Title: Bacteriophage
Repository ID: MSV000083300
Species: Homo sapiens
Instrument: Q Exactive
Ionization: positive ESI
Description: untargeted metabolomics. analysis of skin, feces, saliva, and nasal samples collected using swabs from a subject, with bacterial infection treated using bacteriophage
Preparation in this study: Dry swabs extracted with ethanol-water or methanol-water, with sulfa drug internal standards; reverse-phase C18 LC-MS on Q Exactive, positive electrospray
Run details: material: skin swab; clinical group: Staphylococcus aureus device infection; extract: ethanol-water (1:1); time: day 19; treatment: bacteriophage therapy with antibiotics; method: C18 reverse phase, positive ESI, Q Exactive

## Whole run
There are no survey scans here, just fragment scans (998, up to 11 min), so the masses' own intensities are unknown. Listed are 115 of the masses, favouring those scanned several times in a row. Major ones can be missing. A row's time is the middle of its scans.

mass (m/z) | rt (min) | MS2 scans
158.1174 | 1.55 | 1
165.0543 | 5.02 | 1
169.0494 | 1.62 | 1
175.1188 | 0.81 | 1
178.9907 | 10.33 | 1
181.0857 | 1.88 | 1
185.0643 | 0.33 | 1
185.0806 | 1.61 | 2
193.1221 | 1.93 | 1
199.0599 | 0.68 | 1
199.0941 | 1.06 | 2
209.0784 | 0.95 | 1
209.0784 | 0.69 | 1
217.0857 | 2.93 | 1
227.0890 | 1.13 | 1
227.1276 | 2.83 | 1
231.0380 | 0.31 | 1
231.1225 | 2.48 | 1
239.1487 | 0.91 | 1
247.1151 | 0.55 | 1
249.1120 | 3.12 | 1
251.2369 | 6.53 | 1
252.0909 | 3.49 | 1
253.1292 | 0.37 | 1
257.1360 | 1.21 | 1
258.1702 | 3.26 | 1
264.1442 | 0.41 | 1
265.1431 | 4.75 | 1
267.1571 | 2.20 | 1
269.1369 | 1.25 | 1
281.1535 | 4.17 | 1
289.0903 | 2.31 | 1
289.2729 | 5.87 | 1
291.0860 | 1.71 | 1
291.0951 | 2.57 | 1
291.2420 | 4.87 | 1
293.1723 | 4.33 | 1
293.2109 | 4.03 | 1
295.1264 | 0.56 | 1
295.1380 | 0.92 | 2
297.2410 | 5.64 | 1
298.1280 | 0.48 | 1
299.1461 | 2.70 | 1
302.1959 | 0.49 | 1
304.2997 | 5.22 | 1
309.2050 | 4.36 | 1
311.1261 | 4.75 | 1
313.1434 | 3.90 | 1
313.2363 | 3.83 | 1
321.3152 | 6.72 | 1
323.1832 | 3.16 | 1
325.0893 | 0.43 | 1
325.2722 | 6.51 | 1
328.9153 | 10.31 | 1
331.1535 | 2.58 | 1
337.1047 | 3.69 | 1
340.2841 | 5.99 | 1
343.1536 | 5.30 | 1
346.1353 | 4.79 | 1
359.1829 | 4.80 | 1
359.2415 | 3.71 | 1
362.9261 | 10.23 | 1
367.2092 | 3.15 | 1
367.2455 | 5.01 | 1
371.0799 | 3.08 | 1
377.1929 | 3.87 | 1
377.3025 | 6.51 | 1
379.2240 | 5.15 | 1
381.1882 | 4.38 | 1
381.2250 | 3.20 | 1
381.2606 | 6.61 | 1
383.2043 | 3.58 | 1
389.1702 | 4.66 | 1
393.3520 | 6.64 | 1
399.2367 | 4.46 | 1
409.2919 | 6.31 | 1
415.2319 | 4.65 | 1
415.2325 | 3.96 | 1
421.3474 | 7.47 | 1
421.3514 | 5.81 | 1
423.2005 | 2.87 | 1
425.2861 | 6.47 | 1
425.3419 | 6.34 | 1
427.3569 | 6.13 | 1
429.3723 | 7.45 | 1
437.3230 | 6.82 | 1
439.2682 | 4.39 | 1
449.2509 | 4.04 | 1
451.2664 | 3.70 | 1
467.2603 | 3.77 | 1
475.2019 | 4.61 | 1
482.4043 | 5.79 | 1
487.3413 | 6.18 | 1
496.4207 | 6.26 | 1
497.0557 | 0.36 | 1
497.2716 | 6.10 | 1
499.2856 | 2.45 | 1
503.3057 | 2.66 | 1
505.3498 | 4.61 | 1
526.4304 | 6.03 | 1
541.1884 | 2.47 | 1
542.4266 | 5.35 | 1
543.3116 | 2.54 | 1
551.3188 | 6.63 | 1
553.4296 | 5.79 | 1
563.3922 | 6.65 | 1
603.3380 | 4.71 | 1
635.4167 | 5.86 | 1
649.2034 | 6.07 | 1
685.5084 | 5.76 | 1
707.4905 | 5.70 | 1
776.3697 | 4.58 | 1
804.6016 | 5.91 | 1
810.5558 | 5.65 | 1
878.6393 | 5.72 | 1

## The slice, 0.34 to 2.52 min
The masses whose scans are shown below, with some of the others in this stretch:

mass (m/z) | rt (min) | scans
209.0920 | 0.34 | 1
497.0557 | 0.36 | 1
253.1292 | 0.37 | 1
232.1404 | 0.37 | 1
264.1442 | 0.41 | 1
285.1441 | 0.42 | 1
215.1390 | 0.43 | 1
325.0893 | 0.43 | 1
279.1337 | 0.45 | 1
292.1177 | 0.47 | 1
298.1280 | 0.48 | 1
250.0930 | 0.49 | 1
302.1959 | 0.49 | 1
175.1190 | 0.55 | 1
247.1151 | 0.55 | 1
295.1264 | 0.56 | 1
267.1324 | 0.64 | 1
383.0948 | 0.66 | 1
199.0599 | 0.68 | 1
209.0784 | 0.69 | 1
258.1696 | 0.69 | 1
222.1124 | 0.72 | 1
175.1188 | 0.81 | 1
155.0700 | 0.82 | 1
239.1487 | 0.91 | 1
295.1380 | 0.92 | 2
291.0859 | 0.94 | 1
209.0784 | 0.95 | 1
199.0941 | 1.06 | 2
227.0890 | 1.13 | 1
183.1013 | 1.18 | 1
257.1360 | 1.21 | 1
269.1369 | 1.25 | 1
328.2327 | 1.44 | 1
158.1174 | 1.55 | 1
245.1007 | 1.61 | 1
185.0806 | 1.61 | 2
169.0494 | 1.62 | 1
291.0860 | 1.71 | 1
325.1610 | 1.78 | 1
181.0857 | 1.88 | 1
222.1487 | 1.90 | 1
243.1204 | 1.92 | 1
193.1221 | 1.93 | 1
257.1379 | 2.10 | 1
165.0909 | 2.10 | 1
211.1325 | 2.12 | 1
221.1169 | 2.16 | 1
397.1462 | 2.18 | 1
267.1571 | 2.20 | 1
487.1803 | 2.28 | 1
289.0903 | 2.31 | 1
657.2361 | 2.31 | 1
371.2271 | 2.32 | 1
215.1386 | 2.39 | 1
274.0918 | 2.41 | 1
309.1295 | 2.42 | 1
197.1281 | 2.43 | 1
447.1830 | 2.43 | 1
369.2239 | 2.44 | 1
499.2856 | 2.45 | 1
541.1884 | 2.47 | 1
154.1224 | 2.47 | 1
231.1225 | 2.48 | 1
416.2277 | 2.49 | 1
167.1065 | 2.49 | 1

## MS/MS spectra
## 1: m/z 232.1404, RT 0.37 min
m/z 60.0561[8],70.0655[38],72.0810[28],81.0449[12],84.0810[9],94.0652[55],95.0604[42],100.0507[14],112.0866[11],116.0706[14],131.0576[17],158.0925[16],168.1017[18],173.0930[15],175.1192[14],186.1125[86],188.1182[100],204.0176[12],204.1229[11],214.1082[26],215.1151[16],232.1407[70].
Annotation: Ion formula probably C8H18N5O3+. The call may need more than this one scan. Confidence 0.84.
Peaks: 232.1407 precursor; 175.1192 C6H15N4O2+ loss of C2H3NO; 173.0930 C7H13N2O3+ loss of CH5N3; 158.0925 C6H12N3O2+ loss of C2H6N2O; 116.0706 C5H10NO2+ loss of C3H8N4O; 112.0866 C5H10N3+ loss of C3H8N2O3; 100.0507 C3H6N3O+ loss of C5H12N2O2; 95.0604 C5H7N2+ loss of C3H11N3O3; 94.0652 C6H8N+ loss of C2H10N4O3; 84.0810 C5H10N+ loss of C3H8N4O3; 81.0449 C4H5N2+ loss of C4H13N3O3; 72.0810 C4H10N+ loss of C4H8N4O3; 70.0655 C4H8N+ loss of C4H10N4O3
Candidates for C8H17N5O3 [M+H]+, with the chance of each: Gly-Arg, N=C(N)NCCCC(NC(=O)CN)C(=O)O 31%; Arginylglycine, N=C(N)NCCCC(N)C(=O)NCC(=O)O 4%; none of these 65%

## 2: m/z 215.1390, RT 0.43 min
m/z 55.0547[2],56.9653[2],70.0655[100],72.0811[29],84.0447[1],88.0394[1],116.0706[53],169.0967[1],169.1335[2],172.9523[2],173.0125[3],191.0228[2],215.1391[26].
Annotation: [M+H]+ of C10H18N2O3; probably H-Pro-Val-OH, CC(C)C(NC(=O)C1CCCN1)C(=O)O or a near isomer. Confidence 0.75.
Peaks: 215.1391 precursor; 116.0706 C5H10NO2+ loss of C5H9NO; 72.0811 C4H10N+ loss of C6H9NO3; 70.0655 C4H8N+ loss of C6H11NO3

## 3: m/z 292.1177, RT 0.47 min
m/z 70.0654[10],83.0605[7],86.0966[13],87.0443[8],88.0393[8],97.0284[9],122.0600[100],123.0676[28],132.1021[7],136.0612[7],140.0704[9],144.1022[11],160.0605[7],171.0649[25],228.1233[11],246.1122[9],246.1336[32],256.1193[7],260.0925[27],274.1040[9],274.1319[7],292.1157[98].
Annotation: Neutral losses: CH4O to 260.0925. Small ions: 160.0605 C6H10NO4+, 144.1022 C7H14NO2+, 140.0704 C7H10NO2+, 136.0612 C5H6N5+, 132.1021 C6H14NO2+, 122.0600 C7H8NO+, 97.0284 C5H5O2+, 88.0393 C3H6NO2+, 87.0443 C4H7O2+, 86.0966 C5H12N+, 83.0605 C4H7N2+, 70.0654 C4H8N+.

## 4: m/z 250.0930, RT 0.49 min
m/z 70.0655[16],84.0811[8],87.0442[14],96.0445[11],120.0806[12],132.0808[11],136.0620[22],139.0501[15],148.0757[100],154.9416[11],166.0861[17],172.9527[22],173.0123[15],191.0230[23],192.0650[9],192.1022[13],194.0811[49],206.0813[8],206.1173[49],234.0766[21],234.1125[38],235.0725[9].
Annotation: Small ions: 139.0501 C6H7N2O2+, 136.0620 C5H6N5+, 120.0806 C8H10N+, 96.0445 C5H6NO+, 87.0442 C4H7O2+, 84.0811 C5H10N+, 70.0655 C4H8N+. Commonly read as 136.0620 (protonated adenine), 70.0655 (proline immonium), though other structures fit.

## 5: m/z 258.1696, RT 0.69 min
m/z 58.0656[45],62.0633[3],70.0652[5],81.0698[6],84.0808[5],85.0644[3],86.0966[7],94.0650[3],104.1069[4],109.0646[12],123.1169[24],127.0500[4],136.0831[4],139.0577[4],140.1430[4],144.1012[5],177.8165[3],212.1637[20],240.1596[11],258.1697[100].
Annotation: Ion C13H24NO4+, likely [M+H]+ of C13H23NO4; structure open. Confidence 0.83.
Peaks: 258.1697 precursor; 240.1596 C13H22NO3+ loss of H2O; 212.1637 C12H22NO2+ loss of CH2O2; 144.1012 C7H14NO2+ loss of C6H10O2; 140.1430 C9H18N+ loss of C4H6O4; 123.1169 C9H15+ loss of C4H9NO4; 109.0646 C7H9O+ loss of C6H15NO3; 104.1069 C5H14NO+ loss of C8H10O3; 94.0650 C6H8N+ loss of C7H16O4; 86.0966 C5H12N+ loss of C8H12O4; 85.0644 C5H9O+ loss of C8H15NO3; 84.0808 C5H10N+ loss of C8H14O4; 81.0698 C6H9+ loss of C7H15NO4; 70.0652 C4H8N+ loss of C9H16O4; 58.0656 C3H8N+

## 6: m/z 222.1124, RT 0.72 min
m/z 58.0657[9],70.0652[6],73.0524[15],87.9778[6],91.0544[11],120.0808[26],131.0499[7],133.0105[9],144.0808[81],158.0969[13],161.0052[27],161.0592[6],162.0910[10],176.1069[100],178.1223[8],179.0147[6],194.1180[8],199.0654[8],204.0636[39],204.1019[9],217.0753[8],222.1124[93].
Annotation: Ion C12H16NO3+, likely [M+H]+ of C12H15NO3; structure open. Confidence 0.76.
Peaks: 222.1124 precursor; 204.1019 C12H14NO2+ loss of H2O; 194.1180 C11H16NO2+ loss of CO; 178.1223 C11H16NO+ loss of CO2; 176.1069 C11H14NO+ loss of CH2O2; 162.0910 C10H12NO+ loss of C2H4O2; 161.0592 C10H9O2+ loss of C2H7NO; 158.0969 C11H12N+ loss of CH2O2 + H2O; 144.0808 C10H10N+ loss of C2H6O3; 131.0499 C9H7O+ loss of C3H9NO2; 120.0808 C8H10N+ loss of C4H6O3; 91.0544 C7H7+ loss of C5H9NO3; 70.0652 C4H8N+ loss of C8H8O3; 58.0657 C3H8N+ loss of C9H8O3
Candidates for C12H15NO3 [M+H]+, with the chance of each: 2-(2-oxopropylamino)-3-phenylpropanoic acid, CC(=O)CNC(Cc1ccccc1)C(=O)O 10%; none of these 90%

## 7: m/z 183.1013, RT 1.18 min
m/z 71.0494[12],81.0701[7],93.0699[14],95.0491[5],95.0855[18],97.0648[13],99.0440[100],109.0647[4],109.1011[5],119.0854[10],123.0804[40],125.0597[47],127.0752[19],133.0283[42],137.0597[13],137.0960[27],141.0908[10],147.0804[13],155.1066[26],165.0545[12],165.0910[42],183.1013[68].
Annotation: Ion C10H15O3+, likely [M+H]+ of C10H14O3; structure open. Confidence 0.81.
Peaks: 183.1013 precursor; 165.0910 C10H13O2+ loss of H2O; 155.1066 C9H15O2+ loss of CO; 147.0804 C10H11O+ loss of 2 H2O; 141.0908 C8H13O2+ loss of C2H2O; 137.0960 C9H13O+ loss of CH2O2; 137.0597 C8H9O2+ loss of C2H6O; 127.0752 C7H11O2+ loss of C3H4O; 125.0597 C7H9O2+ loss of C3H6O; 123.0804 C8H11O+ loss of C2H4O2; 119.0854 C9H11+ loss of CH2O2 + H2O; 109.1011 C8H13+ loss of C2H2O3; 109.0647 C7H9O+ loss of C3H6O2; 99.0440 C5H7O2+ loss of C5H8O; 97.0648 C6H9O+ loss of C4H6O2; 95.0855 C7H11+ loss of C3H4O3; 95.0491 C6H7O+ loss of C4H8O2; 93.0699 C7H9+ loss of C3H6O3; 81.0701 C6H9+ loss of C4H6O3; 71.0494 C4H7O+ loss of C6H8O2

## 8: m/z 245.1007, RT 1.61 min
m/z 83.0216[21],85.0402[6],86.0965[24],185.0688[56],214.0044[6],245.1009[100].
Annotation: Ion C10H14N4NaO2+, likely [M+Na]+ of C10H14N4O2; structure open. Confidence 0.86.
Peaks: 245.1009 precursor; 185.0688 C9H10N2NaO+ loss of CH4N2O; 86.0965 C5H12N+ loss of C5H2N3NaO2; 85.0402 C3H5N2O+ loss of C7H9N2NaO

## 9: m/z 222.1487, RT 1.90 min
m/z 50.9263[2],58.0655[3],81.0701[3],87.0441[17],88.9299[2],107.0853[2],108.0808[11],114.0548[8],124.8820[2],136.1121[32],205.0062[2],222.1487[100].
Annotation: The ion is C13H20NO2+. Confidence 1.00.
Peaks: 222.1487 precursor; 136.1121 C9H14N+ loss of C4H6O2; 114.0548 C5H8NO2+ loss of C8H12; 108.0808 C7H10N+ loss of C6H10O2; 107.0853 C8H11+ loss of C5H9NO2; 87.0441 C4H7O2+ loss of C9H13N; 81.0701 C6H9+ loss of C7H11NO2; 58.0655 C3H8N+ loss of C10H12O2

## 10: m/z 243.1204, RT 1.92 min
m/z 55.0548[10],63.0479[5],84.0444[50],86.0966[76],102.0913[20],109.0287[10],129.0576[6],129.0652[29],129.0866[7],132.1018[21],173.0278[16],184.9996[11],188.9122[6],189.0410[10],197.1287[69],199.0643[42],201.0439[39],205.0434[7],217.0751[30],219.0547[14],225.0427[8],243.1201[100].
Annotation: Small ions: 132.1018 C6H14NO2+, 102.0913 C5H12NO+, 86.0966 C5H12N+, 84.0444 C4H6NO+. Commonly read as 86.0966 (leucine or isoleucine immonium), 84.0444 (glutamate or glutamine fragment), though other structures fit.

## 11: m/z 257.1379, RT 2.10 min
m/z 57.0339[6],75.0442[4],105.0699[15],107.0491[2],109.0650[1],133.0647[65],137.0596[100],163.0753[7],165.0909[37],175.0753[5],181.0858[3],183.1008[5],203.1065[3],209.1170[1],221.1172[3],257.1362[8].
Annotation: [M+H]+ of C13H20O5; best candidate, uncertain: 2-[4-(3-Hydroxypropyl)-2-methoxyphenoxy]-1,3-propanediol, COc1cc(CCCO)ccc1OC(CO)CO. Confidence 0.65. Likely class: Phenol ethers.
Peaks: 257.1362 precursor; 183.1008 C10H15O3+ loss of C3H6O2; 175.0753 C11H11O2+; 165.0909 C10H13O2+ loss of C3H8O3; 163.0753 C10H11O2+; 137.0596 C8H9O2+ loss of C5H12O3; 133.0647 C9H9O+; 105.0699 C8H9+ loss of C5H12O5; 57.0339 C3H5O+
Candidates for C13H20O5 [M+H]+, with the chance of each: 2-[4-(3-Hydroxypropyl)-2-methoxyphenoxy]-1,3-propanediol, COc1cc(CCCO)ccc1OC(CO)CO 65%; none of these 35%

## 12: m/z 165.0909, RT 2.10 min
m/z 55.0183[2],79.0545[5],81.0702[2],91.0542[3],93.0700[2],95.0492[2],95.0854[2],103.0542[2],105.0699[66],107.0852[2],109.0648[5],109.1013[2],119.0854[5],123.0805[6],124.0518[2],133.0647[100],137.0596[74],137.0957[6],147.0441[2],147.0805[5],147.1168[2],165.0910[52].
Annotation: The ion is C10H13O2+. Confidence 1.00.
Peaks: 165.0910 precursor; 147.0805 C10H11O+ loss of H2O; 137.0957 C9H13O+ loss of CO; 137.0596 C8H9O2+ loss of C2H4; 133.0647 C9H9O+ loss of CH4O; 123.0805 C8H11O+ loss of C2H2O; 119.0854 C9H11+ loss of CH2O2; 109.0648 C7H9O+ loss of C3H4O; 105.0699 C8H9+ loss of C2H4O2; 79.0545 C6H7+ loss of C4H6O2

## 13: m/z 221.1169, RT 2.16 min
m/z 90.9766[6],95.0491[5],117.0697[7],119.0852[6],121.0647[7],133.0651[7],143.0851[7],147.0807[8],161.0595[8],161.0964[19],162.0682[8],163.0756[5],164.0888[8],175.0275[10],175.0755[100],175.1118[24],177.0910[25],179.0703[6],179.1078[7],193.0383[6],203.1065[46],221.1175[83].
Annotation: Comes out with scan 11, and the two masses fit one molecule, C13H20O5, as [M+H]+ there and [M+H-2H2O]+ here. The ion is then C13H17O3+.
Peaks: 221.1175 precursor; 203.1065 C13H15O2+ loss of H2O; 179.0703 C10H11O3+ loss of C3H6; 177.0910 C11H13O2+ loss of C2H4O; 175.1118 C12H15O+ loss of CH2O2; 175.0755 C11H11O2+ loss of C2H6O; 163.0756 C10H11O2+ loss of C3H6O; 161.0964 C11H13O+ loss of C2H4O2; 161.0595 C10H9O2+ loss of C3H8O; 147.0807 C10H11O+ loss of C3H6O2; 143.0851 C11H11+ loss of C2H6O3; 133.0651 C9H9O+ loss of C4H8O2; 121.0647 C8H9O+ loss of C5H8O2; 119.0852 C9H11+ loss of C4H6O3; 117.0697 C9H9+ loss of C4H8O3; 95.0491 C6H7O+ loss of C7H10O2

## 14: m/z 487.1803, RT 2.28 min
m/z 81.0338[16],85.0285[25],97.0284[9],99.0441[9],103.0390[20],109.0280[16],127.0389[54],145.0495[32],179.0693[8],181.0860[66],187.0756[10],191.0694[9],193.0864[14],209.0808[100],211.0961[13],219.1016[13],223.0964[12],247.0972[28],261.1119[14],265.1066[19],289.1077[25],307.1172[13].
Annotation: The ion is C22H31O12+. Confidence 0.98.
Peaks: 307.1172 C16H19O6+ loss of C6H12O6; 289.1077 C16H17O5+ loss of C6H14O7; 265.1066 C14H17O5+; 261.1119 C15H17O4+; 247.0972 C14H15O4+; 223.0964 C12H15O4+; 219.1016 C13H15O3+; 211.0961 C11H15O4+; 209.0808 C11H13O4+; 193.0864 C11H13O3+; 191.0694 C11H11O3+; 187.0756 C12H11O2+; 181.0860 C10H13O3+; 179.0693 C10H11O3+; 145.0495 C6H9O4+; 127.0389 C6H7O3+; 109.0280 C6H5O2+; 103.0390 C4H7O3+; 99.0441 C5H7O2+; 97.0284 C5H5O2+; 85.0285 C4H5O2+; 81.0338 C5H5O+

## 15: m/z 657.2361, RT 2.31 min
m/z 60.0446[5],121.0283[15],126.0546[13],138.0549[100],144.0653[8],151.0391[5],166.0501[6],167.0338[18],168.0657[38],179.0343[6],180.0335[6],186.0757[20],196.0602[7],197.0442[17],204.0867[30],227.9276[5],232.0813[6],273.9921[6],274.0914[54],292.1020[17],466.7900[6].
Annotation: Putatively 3'-SLN (C25H42N2O19, [M+H-H2O]+): CC(=O)NC1C(O)OC(CO)C(OC2OC(CO)C(O)C(OC3(C(=O)O)CC(O)C(NC(C)=O)C(C(O)C(O)CO)O3)C2O)C1O The isomer 6'-SLN (CC(=O)NC1C(O)OC(CO)C(OC2OC(COC3(C(=O)O)CC(O)C(NC(C)=O)C(C(O)C(O)CO)O3)C(O)C(O)C2O)C1O) fits about as well. Belongs to Organooxygen compounds.
Peaks: 292.1020 C11H18NO8+; 274.0914 C11H16NO7+; 232.0813 C9H14NO6+; 204.0867 C8H14NO5+; 197.0442 C9H9O5+; 196.0602 C9H10NO4+; 186.0757 C8H12NO4+; 179.0343 C9H7O4+; 168.0657 C8H10NO3+; 167.0338 C8H7O4+; 166.0501 C8H8NO3+; 151.0391 C8H7O3+; 144.0653 C6H10NO3+; 138.0549 C7H8NO2+; 126.0546 C6H8NO2+; 121.0283 C7H5O2+

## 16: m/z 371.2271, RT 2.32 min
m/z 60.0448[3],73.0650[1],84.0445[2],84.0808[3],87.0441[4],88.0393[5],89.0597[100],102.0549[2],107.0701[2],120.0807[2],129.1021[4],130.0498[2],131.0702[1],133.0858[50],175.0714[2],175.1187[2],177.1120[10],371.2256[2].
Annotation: Octaethylene glycol, OCCOCCOCCOCCOCCOCCOCCOCCO; C16H34O9, [M+H]+. No standard was run. Confidence 0.91. Likely class: Organooxygen compounds.
Peaks: 371.2256 precursor; 177.1120 C8H17O4+ (piece *CCOCCOCCOCCO); 133.0858 C6H13O3+ (piece *CCOCCOCCO); 89.0597 C4H9O2+ (piece *CCOCCO)
Candidates for C16H34O9 [M+H]+, with the chance of each: Octaethylene glycol, OCCOCCOCCOCCOCCOCCOCCOCCO 91%; none of these 9%

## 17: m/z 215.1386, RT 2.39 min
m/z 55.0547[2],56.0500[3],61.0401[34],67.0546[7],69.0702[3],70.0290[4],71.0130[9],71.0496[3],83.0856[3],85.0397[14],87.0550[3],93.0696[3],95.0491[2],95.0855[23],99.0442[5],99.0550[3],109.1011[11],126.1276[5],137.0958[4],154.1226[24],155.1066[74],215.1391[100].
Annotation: [M+H]+ of C10H18N2O3; best candidate, uncertain: Dethiobiotin, CC1NC(=O)NC1CCCCCC(=O)O. Confidence 0.59.
Peaks: 215.1391 precursor; 155.1066 C9H15O2+ loss of CH4N2O; 154.1226 C9H16NO+ loss of CH3NO2; 137.0958 C9H13O+ loss of CH6N2O2; 126.1276 C8H16N+ loss of C2H3NO3; 109.1011 C8H13+ loss of C2H6N2O3; 99.0442 C5H7O2+ loss of C5H12N2O; 95.0855 C7H11+ loss of C3H8N2O3; 93.0696 C7H9+ loss of C3H10N2O3; 87.0550 C3H7N2O+ loss of C7H12O2; 85.0397 C3H5N2O+ loss of C7H14O2; 71.0496 C4H7O+ loss of C6H12N2O2; 71.0130 C3H3O2+ loss of C7H16N2O; 70.0290 C3H4NO+ loss of C7H15NO2; 67.0546 C5H7+ loss of C5H12N2O3; 56.0500 C3H6N+ loss of C7H13NO3
Candidates for C10H18N2O3 [M+H]+, with the chance of each: Dethiobiotin, CC1NC(=O)NC1CCCCCC(=O)O 59%; none of these 41%

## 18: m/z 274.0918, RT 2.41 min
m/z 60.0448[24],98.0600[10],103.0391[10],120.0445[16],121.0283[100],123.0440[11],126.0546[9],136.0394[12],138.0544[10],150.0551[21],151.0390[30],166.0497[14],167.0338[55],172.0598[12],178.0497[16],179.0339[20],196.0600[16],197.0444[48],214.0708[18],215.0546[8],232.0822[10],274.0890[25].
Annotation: Ion C11H16NO7+, likely [M+H-2H2O]+ of C11H19NO9; structure open. Confidence 0.90. Likely class: Organooxygen compounds.
Peaks: 274.0890 precursor; 232.0822 C9H14NO6+ loss of C2H2O; 215.0546 C9H11O6+ loss of C2H5NO; 214.0708 C9H12NO5+ loss of C2H4O2; 197.0444 C9H9O5+ loss of C2H7NO2; 196.0600 C9H10NO4+ loss of C2H6O3; 179.0339 C9H7O4+; 178.0497 C9H8NO3+; 172.0598 C7H10NO4+ loss of C4H6O3; 167.0338 C8H7O4+ loss of C3H9NO3; 166.0497 C8H8NO3+ loss of C3H8O4; 151.0390 C8H7O3+ loss of C3H9NO4; 150.0551 C8H8NO2+ loss of C3H8O5; 138.0544 C7H8NO2+ loss of C4H8O5; 136.0394 C7H6NO2+ loss of C4H10O5; 126.0546 C6H8NO2+ loss of C5H8O5; 123.0440 C7H7O2+ loss of C4H9NO5; 121.0283 C7H5O2+ loss of C4H11NO5; 120.0445 C7H6NO+ loss of C4H10O6; 103.0391 C4H7O3+ loss of C7H9NO4; 98.0600 C5H8NO+ loss of C6H8O6; 60.0448 C2H6NO+

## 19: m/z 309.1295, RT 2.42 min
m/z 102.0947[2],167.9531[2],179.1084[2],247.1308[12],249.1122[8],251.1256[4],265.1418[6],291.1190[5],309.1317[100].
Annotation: Ion C14H22NaO6+, likely [M+Na]+ of C14H22O6; structure open. Confidence 0.95.
Peaks: 309.1317 precursor; 265.1418 C13H22NaO4+ loss of CO2; 251.1256 C12H20NaO4+ loss of C2H2O2; 249.1122 C14H17O4+; 247.1308 C13H20NaO3+ loss of CH2O3

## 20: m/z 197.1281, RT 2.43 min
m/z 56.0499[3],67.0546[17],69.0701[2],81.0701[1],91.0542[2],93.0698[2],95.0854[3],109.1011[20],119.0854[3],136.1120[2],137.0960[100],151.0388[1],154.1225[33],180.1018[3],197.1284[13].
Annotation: Comes out with scan 17, and the two masses fit one molecule, C10H18N2O3, as [M+H]+ there and [M+H-H2O]+ here. That would make the ion C10H17N2O2+.
Peaks: 197.1284 precursor; 154.1225 C9H16NO+ loss of HNCO; 137.0960 C9H13O+ loss of CH4N2O; 109.1011 C8H13+ loss of C2H4N2O2; 67.0546 C5H7+ loss of C5H10N2O2

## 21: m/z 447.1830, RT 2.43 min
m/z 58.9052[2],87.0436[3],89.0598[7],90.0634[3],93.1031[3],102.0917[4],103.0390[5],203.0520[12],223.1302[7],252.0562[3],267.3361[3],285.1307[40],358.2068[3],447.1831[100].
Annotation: Ion C18H32NaO11+, likely [M+Na]+ of C18H32O11; structure open. Confidence 0.94.
Peaks: 447.1831 precursor; 285.1307 C12H22NaO6+ loss of C6H10O5; 223.1302 C11H20NaO3+; 203.0520 C6H12NaO6+; 103.0390 C4H7O3+; 89.0598 C4H9O2+; 87.0436 C4H7O2+

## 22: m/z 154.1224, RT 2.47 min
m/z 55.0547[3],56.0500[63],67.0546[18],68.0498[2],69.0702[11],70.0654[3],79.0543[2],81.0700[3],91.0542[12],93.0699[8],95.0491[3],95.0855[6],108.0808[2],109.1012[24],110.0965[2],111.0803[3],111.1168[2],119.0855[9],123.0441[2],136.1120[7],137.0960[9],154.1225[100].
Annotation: The ion is C9H16NO+. Confidence 1.00.
Peaks: 154.1225 precursor; 137.0960 C9H13O+ loss of NH3; 136.1120 C9H14N+ loss of H2O; 119.0855 C9H11+ loss of H2O + NH3; 111.0803 C7H11O+ loss of C2H5N; 109.1012 C8H13+ loss of CH3NO; 95.0855 C7H11+ loss of C2H5NO; 95.0491 C6H7O+ loss of C3H9N; 93.0699 C7H9+ loss of C2H7NO; 91.0542 C7H7+; 81.0700 C6H9+ loss of C3H7NO; 70.0654 C4H8N+ loss of C5H8O; 69.0702 C5H9+ loss of C4H7NO; 67.0546 C5H7+ loss of C4H9NO; 56.0500 C3H6N+ loss of C6H10O; 55.0547 C4H7+ loss of C5H9NO

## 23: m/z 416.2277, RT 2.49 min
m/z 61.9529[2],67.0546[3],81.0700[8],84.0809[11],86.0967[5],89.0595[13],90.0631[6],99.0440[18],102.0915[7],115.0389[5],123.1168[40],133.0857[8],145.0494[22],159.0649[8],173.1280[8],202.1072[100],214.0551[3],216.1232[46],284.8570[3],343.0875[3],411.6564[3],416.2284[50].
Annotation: Ion C20H34NO8+, likely [M+H]+ of C20H33NO8; structure open. Confidence 0.94.
Peaks: 416.2284 precursor; 216.1232 C10H18NO4+; 202.1072 C9H16NO4+; 159.0649 C7H11O4+; 145.0494 C6H9O4+; 133.0857 C6H13O3+; 123.1168 C9H15+; 115.0389 C5H7O3+; 102.0915 C5H12NO+; 99.0440 C5H7O2+; 89.0595 C4H9O2+; 86.0967 C5H12N+; 84.0809 C5H10N+; 81.0700 C6H9+

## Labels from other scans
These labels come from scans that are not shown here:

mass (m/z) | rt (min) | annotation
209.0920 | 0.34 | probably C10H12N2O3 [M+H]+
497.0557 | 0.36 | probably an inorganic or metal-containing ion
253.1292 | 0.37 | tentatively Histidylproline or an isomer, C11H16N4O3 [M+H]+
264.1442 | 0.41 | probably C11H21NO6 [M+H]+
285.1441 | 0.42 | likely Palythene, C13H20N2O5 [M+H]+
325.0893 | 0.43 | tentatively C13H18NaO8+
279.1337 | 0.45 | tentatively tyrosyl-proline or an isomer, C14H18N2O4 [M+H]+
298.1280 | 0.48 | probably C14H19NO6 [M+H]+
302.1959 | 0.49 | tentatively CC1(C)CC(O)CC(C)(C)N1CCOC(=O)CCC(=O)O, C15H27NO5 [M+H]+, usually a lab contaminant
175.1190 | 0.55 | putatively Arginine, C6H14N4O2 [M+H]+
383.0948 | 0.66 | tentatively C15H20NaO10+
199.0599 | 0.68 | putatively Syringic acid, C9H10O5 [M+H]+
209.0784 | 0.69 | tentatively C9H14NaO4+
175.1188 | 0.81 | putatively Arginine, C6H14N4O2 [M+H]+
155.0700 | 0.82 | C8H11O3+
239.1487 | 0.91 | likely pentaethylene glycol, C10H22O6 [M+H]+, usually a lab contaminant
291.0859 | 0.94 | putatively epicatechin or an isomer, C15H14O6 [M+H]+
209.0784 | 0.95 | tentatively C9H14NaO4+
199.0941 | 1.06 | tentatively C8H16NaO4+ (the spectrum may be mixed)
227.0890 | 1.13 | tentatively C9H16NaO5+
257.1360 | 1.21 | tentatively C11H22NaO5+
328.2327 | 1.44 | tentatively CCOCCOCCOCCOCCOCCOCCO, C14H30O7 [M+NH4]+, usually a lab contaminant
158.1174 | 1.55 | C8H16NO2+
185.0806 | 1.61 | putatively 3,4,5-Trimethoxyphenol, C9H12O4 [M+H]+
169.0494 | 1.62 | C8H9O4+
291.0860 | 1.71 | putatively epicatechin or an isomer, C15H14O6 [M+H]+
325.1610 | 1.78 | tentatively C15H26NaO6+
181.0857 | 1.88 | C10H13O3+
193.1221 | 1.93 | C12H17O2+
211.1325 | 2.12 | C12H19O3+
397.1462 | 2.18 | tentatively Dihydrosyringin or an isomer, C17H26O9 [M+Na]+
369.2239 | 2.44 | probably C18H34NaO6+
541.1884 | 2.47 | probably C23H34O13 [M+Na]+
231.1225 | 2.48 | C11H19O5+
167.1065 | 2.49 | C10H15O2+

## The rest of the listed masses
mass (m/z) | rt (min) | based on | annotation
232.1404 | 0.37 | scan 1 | tentatively C8H18N5O3+
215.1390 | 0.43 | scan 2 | likely H-Pro-Val-OH or an isomer, C10H18N2O3 [M+H]+
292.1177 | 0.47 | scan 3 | unknown
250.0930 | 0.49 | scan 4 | unknown
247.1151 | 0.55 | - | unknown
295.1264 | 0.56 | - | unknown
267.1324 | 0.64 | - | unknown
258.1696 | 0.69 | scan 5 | probably C13H23NO4 [M+H]+
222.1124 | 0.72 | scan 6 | probably C12H15NO3 [M+H]+
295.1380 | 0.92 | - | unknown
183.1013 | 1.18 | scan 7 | probably C10H14O3 [M+H]+
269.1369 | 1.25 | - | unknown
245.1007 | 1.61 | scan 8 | probably C10H14N4O2 [M+Na]+
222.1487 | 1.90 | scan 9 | C13H20NO2+
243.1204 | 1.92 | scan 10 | unknown
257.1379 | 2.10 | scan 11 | tentatively 2-[4-(3-Hydroxypropyl)-2-methoxyphenoxy]-1,3-propanediol, C13H20O5 [M+H]+
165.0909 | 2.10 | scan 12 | C10H13O2+
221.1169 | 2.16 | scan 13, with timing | probably [M+H-2H2O]+ of the molecule that gives 257.1379 (C13H20O5)
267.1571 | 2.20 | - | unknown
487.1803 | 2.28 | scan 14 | C22H31O12+
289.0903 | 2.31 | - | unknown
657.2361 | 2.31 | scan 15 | putatively 3'-SLN or an isomer, C25H42N2O19 [M+H-H2O]+
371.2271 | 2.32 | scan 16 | Octaethylene glycol, C16H34O9 [M+H]+, usually a lab contaminant
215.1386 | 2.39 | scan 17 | tentatively Dethiobiotin, C10H18N2O3 [M+H]+
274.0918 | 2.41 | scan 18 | probably C11H19NO9 [M+H-2H2O]+
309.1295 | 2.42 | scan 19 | probably C14H22O6 [M+Na]+
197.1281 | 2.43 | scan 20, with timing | probably [M+H-H2O]+ of the molecule that gives 215.1386 (tentatively Dethiobiotin)
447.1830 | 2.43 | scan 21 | probably C18H32O11 [M+Na]+
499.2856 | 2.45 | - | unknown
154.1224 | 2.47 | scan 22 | C9H16NO+
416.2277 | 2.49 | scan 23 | probably C20H33NO8 [M+H]+

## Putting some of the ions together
- At 2.10 min, 2 masses probably come from one molecule, tentatively 2-[4-(3-Hydroxypropyl)-2-methoxyphenoxy]-1,3-propanediol (C13H20O5): 257.1379 [M+H]+ and 221.1169 [M+H-2H2O]+.
- At 2.39 min, 2 masses probably come from one molecule, tentatively Dethiobiotin (C10H18N2O3): 215.1386 [M+H]+ and 197.1281 [M+H-H2O]+.